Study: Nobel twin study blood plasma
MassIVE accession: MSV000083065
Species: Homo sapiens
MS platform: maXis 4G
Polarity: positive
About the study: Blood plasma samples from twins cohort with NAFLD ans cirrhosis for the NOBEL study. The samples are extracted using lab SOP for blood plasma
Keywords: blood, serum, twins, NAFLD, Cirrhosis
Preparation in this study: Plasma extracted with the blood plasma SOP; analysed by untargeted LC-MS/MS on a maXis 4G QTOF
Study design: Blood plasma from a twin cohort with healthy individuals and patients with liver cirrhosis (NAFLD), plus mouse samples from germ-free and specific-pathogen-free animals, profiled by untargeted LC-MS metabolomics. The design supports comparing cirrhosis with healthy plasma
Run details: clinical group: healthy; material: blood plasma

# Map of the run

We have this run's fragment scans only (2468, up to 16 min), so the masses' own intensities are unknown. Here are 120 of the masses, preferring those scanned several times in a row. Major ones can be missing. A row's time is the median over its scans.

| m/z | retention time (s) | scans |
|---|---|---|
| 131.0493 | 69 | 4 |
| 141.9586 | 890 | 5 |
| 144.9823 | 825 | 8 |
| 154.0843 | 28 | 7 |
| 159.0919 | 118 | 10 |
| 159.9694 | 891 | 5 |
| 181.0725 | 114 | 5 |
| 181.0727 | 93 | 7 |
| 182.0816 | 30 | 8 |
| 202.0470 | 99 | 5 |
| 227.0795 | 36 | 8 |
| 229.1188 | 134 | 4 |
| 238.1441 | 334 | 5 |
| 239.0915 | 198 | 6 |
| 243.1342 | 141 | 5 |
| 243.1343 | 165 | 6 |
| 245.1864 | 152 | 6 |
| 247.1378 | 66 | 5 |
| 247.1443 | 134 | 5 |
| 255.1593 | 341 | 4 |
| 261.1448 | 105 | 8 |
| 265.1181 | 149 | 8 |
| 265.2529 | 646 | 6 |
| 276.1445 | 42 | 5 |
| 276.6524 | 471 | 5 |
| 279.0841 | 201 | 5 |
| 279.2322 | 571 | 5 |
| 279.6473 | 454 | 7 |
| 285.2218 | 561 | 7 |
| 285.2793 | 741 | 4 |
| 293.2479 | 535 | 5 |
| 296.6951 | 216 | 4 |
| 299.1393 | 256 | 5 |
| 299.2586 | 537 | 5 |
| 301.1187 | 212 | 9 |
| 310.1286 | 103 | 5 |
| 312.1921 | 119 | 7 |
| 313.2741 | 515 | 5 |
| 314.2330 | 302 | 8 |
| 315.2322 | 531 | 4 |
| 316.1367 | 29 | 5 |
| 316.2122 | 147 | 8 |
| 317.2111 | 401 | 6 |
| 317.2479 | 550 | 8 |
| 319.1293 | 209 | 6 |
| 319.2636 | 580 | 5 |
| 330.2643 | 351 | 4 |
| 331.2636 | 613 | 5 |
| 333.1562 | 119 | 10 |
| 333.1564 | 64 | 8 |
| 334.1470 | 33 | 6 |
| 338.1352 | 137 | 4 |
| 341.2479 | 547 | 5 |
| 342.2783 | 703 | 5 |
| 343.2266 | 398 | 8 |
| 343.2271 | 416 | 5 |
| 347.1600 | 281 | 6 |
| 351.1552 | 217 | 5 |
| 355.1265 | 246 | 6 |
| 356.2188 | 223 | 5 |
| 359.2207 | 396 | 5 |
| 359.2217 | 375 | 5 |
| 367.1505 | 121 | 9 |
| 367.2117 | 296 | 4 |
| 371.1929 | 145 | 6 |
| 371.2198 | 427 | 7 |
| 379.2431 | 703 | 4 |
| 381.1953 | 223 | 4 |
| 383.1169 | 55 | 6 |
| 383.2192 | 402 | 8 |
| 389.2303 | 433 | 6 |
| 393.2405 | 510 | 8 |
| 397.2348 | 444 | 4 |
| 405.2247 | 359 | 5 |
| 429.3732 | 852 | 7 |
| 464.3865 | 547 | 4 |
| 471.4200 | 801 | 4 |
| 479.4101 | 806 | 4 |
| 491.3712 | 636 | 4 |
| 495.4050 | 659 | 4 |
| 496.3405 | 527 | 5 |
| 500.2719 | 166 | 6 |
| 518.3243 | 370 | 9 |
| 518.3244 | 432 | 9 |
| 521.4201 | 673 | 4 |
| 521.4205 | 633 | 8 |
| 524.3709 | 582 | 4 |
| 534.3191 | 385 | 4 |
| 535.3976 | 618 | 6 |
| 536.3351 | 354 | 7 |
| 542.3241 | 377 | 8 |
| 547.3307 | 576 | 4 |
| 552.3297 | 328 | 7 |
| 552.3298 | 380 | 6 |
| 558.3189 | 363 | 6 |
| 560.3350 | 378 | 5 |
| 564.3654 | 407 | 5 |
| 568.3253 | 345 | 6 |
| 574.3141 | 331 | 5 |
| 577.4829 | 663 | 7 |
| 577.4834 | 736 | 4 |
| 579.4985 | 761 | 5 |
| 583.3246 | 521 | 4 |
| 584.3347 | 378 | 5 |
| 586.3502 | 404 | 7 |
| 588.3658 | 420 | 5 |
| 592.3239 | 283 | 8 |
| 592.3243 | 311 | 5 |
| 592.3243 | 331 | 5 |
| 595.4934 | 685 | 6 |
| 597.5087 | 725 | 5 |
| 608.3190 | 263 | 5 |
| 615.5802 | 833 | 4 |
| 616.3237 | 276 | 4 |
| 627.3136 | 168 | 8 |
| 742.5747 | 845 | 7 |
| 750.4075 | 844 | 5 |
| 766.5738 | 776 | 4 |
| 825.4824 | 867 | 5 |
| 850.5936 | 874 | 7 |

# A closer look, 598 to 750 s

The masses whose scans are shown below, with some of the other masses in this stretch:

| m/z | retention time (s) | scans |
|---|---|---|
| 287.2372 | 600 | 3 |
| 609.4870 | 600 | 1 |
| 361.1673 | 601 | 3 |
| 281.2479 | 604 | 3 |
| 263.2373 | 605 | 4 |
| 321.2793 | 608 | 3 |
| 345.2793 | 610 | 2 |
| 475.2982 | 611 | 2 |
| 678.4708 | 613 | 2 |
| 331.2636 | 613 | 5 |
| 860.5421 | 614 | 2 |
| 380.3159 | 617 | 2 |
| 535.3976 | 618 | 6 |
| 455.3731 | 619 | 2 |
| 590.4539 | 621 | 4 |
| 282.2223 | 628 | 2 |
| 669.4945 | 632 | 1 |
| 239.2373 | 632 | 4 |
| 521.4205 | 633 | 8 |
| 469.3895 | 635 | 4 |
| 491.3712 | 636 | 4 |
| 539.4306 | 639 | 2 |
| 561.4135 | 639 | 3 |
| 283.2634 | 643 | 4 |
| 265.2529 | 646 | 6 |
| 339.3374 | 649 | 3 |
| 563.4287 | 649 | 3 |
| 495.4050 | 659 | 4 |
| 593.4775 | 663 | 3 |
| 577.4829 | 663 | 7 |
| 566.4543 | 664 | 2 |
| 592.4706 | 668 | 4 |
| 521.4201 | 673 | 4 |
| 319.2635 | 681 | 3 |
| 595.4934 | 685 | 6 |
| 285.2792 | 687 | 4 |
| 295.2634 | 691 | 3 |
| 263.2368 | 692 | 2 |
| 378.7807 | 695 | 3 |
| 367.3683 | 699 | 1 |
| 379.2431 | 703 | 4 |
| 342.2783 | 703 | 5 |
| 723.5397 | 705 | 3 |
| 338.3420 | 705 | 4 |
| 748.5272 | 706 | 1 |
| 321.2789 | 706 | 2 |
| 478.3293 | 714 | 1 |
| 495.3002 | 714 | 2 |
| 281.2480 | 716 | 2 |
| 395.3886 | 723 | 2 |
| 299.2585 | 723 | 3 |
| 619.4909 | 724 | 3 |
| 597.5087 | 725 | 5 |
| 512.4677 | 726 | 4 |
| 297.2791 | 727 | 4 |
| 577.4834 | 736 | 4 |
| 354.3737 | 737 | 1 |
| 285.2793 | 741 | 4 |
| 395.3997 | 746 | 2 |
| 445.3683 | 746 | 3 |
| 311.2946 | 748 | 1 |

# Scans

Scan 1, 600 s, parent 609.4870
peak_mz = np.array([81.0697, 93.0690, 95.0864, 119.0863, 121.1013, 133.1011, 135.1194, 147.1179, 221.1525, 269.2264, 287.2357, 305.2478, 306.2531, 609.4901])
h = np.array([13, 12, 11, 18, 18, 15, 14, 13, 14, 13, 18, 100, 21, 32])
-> The ion is C40H65O4+. (p = 1.00). Likely class: Fatty Acyls.
Assigned peaks: m/z 81.0697 C6H9+; m/z 93.0690 C7H9+; m/z 95.0864 C7H11+; m/z 119.0863 C9H11+; m/z 121.1013 C9H13+; m/z 133.1011 C10H13+; m/z 147.1179 C11H15+; m/z 269.2264 C20H29+; m/z 305.2478 C20H33O2+; m/z 609.4901 precursor

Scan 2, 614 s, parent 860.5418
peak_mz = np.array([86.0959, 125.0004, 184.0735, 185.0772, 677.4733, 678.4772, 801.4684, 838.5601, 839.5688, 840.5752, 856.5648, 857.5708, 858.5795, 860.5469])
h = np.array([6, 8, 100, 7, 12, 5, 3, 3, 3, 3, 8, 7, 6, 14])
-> The ion is C46H80NNaO10P+. Another ion of the same compound would help confirm this. (p = 0.92).
Assigned peaks: m/z 86.0959 C5H12N+; m/z 860.5469 precursor

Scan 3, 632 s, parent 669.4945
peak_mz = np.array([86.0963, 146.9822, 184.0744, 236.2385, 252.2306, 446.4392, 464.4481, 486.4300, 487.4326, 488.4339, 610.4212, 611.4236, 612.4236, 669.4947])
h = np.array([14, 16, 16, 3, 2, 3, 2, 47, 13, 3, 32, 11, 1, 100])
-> C35H71N2NaO6P+; most likely C35H71N2O6P as [M+Na]+. No structure assigned. (p = 0.95). Likely class: Sphingolipids.
Assigned peaks: m/z 86.0963 C5H12N+; m/z 146.9822 C2H5NaO4P+; m/z 252.2306 C14H31NNaO+; m/z 610.4212 C32H62NNaO6P+; m/z 669.4947 precursor

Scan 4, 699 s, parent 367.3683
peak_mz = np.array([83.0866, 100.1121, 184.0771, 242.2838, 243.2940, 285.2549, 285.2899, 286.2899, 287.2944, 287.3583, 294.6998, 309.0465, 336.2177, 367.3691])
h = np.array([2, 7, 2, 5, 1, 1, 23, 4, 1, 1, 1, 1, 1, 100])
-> Best ion formula, uncertain: C23H47N2O+. (p = 0.86).
Assigned peaks: m/z 100.1121 C6H14N+; m/z 242.2838 C16H36N+; m/z 285.2899 C17H37N2O+; m/z 367.3691 precursor
Ranked candidates for C23H46N2O [M+H]+: 1-cyclohexyl-3-hexadecylurea, CCCCCCCCCCCCCCCCNC(=O)NC1CCCCC1: 14%; not listed: 86%

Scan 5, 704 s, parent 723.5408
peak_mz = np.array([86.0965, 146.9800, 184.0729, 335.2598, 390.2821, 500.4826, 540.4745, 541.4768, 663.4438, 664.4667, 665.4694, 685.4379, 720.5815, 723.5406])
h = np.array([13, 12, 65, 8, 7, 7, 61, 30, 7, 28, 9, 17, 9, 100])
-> The ion is C39H77N2NaO6P+. (p = 0.94).
Assigned peaks: m/z 86.0965 C5H12N+; m/z 500.4826 C34H62NO+; m/z 540.4745 C34H63NNaO2+; m/z 664.4667 C36H68NNaO6P+; m/z 723.5406 precursor

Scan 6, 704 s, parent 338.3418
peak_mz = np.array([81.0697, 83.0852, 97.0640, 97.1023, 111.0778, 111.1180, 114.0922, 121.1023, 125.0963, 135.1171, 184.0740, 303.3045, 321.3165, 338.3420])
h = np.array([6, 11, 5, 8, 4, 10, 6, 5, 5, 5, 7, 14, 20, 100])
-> Mass differences fit H2O + NH3 to 303.3045. Formula candidates: C22H44NO+ 0.85. The first would be C22H43NO as [M+H]+. Assuming C22H44NO+: fragments: 321.3165 C22H41O+, 303.3045 C22H39+, 135.1171 C10H15+, 125.0963 C8H13O+, 114.0922 C6H12NO+, 97.0640 C6H9O+, 83.0852 C6H11+, 81.0697 C6H9+. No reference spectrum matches.

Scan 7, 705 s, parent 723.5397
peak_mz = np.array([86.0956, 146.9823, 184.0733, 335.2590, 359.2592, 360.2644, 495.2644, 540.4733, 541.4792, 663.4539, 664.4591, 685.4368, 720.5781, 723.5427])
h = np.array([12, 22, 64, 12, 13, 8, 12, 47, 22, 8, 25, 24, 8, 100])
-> The ion is C39H77N2NaO6P+. (p = 0.94).
Assigned peaks: m/z 86.0956 C5H12N+; m/z 146.9823 C2H5NaO4P+; m/z 360.2644 C17H40NNaO3P+; m/z 723.5427 precursor

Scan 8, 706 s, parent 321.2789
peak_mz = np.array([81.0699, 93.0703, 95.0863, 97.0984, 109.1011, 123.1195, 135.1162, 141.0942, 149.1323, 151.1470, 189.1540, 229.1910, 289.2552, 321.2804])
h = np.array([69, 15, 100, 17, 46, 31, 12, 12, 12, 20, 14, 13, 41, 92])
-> The ion is C21H37O2+. This scan alone may not settle the call. (p = 0.97).
Assigned peaks: m/z 81.0699 C6H9+; m/z 93.0703 C7H9+; m/z 95.0863 C7H11+; m/z 109.1011 C8H13+; m/z 135.1162 C10H15+; m/z 149.1323 C11H17+; m/z 321.2804 precursor

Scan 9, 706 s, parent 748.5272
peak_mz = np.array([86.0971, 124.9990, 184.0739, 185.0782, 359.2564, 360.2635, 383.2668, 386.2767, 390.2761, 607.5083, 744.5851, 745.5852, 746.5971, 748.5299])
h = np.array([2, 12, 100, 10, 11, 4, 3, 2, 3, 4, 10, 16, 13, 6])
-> Best ion formula, uncertain: C43H75NO7P+. This scan alone may not settle the call. (p = 0.82).
Assigned peaks: m/z 124.9990 C2H6O4P+; m/z 184.0739 C5H15NO4P+; m/z 607.5083 C41H67O3+; m/z 748.5299 precursor

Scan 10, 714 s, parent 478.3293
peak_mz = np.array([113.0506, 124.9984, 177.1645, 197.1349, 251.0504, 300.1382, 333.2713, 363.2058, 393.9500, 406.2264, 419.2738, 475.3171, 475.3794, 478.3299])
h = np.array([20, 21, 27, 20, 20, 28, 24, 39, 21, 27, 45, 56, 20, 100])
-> Best ion formula, uncertain: C24H49NO6P+. This scan alone may not settle the call.

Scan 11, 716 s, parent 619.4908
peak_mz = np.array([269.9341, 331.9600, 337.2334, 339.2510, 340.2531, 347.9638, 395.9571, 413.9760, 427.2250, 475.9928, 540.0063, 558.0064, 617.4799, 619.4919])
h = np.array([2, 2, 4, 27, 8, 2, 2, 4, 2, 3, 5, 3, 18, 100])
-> Best ion formula, uncertain: C36H68NaO6+.

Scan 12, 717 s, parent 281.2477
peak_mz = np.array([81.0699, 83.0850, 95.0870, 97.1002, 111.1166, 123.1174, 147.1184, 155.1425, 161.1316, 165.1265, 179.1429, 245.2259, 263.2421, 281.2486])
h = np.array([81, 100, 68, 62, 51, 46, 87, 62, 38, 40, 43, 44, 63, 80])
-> The ion is C18H33O2+.

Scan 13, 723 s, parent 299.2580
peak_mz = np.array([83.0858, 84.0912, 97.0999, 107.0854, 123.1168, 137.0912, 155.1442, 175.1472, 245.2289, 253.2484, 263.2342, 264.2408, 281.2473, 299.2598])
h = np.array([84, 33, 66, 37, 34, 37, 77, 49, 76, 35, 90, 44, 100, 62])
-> The ion is C18H35O3+.

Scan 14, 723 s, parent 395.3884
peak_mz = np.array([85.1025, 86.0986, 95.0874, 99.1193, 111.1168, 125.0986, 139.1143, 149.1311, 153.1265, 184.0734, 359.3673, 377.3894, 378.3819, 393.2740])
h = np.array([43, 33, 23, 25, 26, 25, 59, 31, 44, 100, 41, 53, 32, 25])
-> Mass differences fit 2 H2O to 359.3673. Fragments with one fitting formula: 111.1168 C8H15+. No formula scored well. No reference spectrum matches.

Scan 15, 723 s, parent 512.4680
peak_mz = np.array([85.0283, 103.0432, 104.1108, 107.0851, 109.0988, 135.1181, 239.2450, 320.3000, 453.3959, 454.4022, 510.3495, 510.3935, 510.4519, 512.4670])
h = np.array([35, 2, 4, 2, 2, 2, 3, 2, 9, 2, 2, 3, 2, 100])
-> The ion is C31H62NO4+. (p = 0.93). Likely class: Fatty Acyls.
Assigned peaks: m/z 85.0283 C4H5O2+; m/z 107.0851 C8H11+; m/z 512.4670 precursor

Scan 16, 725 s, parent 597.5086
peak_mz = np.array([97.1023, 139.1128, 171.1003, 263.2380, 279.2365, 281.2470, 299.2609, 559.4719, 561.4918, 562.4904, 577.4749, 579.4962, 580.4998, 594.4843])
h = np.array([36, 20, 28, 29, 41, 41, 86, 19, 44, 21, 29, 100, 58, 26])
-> The ion is C36H69O6+. This scan alone may not settle the call.

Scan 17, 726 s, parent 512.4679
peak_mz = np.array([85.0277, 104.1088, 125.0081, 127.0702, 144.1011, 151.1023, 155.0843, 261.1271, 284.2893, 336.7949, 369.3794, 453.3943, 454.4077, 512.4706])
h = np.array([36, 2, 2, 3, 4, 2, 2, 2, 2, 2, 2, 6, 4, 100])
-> Fragments are those of a acylcarnitine. Mass fits CAR 24:0, C31H61NO4, as [M+H]+.
Assigned peaks: m/z 85.0277 C4H5O2+; m/z 144.1011 C7H14NO2+; m/z 453.3943 C28H53O4+; m/z 512.4706 precursor

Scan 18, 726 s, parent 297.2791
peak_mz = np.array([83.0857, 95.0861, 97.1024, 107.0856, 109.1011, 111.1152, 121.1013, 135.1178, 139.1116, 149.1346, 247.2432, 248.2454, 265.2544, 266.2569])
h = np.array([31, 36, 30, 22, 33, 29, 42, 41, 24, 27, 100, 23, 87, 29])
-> C19H37O2+; most likely C19H36O2 as [M+H]+. No structure assigned. (p = 0.83).
Assigned peaks: m/z 83.0857 C6H11+; m/z 95.0861 C7H11+; m/z 107.0856 C8H11+; m/z 109.1011 C8H13+; m/z 121.1013 C9H13+; m/z 135.1178 C10H15+; m/z 139.1116 C9H15O+; m/z 247.2432 C18H31+

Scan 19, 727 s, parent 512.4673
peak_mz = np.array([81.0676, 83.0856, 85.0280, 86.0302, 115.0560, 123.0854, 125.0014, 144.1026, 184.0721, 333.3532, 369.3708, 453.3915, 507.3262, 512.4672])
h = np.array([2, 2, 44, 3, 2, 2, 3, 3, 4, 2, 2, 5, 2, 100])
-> CAR 24:0, C31H61NO4, [M+H]+; acylcarnitine by its class-specific fragments.
Assigned peaks: m/z 83.0856 C6H11+; m/z 85.0280 C4H5O2+; m/z 144.1026 C7H14NO2+; m/z 512.4672 precursor

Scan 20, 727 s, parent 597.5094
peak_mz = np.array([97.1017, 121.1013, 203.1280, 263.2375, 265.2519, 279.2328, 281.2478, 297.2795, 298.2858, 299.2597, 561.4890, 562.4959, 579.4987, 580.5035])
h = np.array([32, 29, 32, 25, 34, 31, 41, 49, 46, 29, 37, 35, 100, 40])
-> The ion is C36H69O6+. (p = 0.98).
Assigned peaks: m/z 97.1017 C7H13+; m/z 121.1013 C9H13+; m/z 203.1280 C10H19O4+; m/z 263.2375 C18H31O+; m/z 265.2519 C18H33O+; m/z 279.2328 C18H31O2+; m/z 281.2478 C18H33O2+; m/z 297.2795 C19H37O2+; m/z 561.4890 C36H65O4+; m/z 562.4959 C36H66O4+•; m/z 579.4987 C36H67O5+

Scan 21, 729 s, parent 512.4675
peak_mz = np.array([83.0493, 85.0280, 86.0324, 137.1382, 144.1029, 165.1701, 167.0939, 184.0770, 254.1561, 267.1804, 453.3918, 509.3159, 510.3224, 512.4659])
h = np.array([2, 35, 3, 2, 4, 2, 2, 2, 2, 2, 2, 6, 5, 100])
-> acylcarnitine; CAR 24:0; C31H61NO4; [M+H]+.
Assigned peaks: m/z 83.0493 C5H7O+; m/z 85.0280 C4H5O2+; m/z 144.1029 C7H14NO2+; m/z 512.4659 precursor

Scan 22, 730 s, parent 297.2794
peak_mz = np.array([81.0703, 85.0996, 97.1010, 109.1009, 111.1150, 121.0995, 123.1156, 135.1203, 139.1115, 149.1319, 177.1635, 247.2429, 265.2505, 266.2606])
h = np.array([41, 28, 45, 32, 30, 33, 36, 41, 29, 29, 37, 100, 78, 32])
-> The ion is C19H37O2+. (p = 0.99). Likely class: Fatty Acyls.
Assigned peaks: m/z 81.0703 C6H9+; m/z 97.1010 C7H13+; m/z 109.1009 C8H13+; m/z 139.1115 C9H15O+; m/z 149.1319 C11H17+; m/z 247.2429 C18H31+

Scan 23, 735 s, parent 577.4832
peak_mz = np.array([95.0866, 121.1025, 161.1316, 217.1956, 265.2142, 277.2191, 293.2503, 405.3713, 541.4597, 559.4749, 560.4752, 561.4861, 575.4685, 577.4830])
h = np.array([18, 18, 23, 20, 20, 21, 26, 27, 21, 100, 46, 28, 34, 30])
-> Best ion formula, uncertain: C36H65O5+.

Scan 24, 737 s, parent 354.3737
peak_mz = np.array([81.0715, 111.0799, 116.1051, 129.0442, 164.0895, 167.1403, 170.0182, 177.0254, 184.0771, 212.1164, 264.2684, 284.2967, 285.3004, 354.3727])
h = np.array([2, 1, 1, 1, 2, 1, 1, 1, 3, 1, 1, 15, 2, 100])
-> Best ion formula, uncertain: C23H48NO+.

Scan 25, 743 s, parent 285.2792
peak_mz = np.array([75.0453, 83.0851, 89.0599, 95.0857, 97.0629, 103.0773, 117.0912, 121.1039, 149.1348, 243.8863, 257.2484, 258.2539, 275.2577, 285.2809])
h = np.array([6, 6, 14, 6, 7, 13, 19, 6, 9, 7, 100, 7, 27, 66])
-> Mass differences fit C2H4 to 257.2484. Formula candidates: C18H37O2+ 0.54. The first would be C18H36O2 as [M+H]+. Assuming C18H37O2+: fragments: 257.2484 C16H33O2+, 117.0912 C6H13O2+, 95.0857 C7H11+, 83.0851 C6H11+. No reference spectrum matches.

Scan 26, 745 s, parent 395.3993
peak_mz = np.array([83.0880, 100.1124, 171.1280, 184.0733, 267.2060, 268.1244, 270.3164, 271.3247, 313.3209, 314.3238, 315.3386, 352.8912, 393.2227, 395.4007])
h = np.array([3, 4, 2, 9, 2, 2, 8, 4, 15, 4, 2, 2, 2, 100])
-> Fragments with one fitting formula: 100.1124 C6H14N+. No formula scored well. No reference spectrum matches.

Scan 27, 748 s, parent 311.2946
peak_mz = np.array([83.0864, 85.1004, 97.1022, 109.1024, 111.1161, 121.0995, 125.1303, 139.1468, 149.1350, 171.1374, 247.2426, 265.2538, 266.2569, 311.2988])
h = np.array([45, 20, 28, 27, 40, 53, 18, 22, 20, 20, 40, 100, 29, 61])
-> Mass differences fit C2H6O to 265.2538. No formula scored well. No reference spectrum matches.

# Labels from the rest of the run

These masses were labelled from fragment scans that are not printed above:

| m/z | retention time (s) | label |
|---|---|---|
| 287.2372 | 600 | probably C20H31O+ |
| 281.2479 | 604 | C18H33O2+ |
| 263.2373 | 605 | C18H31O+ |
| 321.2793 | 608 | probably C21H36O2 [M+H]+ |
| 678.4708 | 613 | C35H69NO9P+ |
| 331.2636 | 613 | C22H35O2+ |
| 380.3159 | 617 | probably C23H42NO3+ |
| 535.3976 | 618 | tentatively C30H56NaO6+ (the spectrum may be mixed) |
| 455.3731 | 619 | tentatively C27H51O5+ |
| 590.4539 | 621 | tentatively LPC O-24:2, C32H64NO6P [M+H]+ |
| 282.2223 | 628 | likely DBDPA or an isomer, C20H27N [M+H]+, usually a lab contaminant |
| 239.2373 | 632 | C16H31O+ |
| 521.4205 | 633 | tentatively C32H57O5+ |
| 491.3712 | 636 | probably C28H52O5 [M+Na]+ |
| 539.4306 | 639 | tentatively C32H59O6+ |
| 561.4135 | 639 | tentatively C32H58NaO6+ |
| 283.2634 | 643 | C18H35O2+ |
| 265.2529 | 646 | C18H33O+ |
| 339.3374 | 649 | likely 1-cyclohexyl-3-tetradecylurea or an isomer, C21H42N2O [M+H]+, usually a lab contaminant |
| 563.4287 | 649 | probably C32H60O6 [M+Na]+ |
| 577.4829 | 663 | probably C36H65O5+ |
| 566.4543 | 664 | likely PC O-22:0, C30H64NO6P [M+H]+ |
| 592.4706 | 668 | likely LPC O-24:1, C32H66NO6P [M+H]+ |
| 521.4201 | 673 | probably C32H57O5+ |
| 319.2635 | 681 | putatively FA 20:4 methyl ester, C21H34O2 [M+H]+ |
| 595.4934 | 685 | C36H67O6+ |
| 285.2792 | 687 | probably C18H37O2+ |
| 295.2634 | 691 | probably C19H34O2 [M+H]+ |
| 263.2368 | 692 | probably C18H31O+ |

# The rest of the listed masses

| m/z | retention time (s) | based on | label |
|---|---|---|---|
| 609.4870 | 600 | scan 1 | C40H65O4+ |
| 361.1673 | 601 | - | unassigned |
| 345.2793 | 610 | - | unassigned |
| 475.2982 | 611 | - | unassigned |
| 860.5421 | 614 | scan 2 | probably C46H80NNaO10P+ |
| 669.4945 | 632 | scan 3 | probably C35H71N2O6P [M+Na]+ |
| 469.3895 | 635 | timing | probably [M+H]+ of the molecule that gives 491.3712 (C28H52O5) |
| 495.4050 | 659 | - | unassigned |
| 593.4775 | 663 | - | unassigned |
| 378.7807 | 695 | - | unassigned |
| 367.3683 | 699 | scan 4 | tentatively C23H47N2O+ |
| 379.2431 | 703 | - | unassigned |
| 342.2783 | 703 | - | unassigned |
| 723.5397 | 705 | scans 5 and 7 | C39H77N2NaO6P+ |
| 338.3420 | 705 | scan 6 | unassigned |
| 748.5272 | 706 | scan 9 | tentatively C43H75NO7P+ |
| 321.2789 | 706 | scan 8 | probably C21H37O2+ |
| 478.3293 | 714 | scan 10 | tentatively C24H49NO6P+ |
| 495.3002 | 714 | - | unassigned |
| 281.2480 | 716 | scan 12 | probably C18H33O2+ |
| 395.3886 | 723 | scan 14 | unassigned |
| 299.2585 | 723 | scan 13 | probably C18H35O3+ |
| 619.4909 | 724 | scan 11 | tentatively C36H68NaO6+ |
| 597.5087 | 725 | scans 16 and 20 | probably C36H69O6+ |
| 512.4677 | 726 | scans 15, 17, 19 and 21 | CAR 24:0, C31H61NO4 [M+H]+ |
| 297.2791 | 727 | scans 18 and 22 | probably C19H36O2 [M+H]+ |
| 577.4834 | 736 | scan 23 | tentatively C36H65O5+ |
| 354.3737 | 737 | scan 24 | tentatively C23H48NO+ |
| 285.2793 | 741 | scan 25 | unassigned |
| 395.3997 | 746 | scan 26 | unassigned |
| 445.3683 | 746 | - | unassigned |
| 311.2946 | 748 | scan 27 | unassigned |

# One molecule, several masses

- At 636 s, 2 masses probably come from one molecule, C28H52O5: 491.3712 [M+Na]+ and 469.3895 [M+H]+.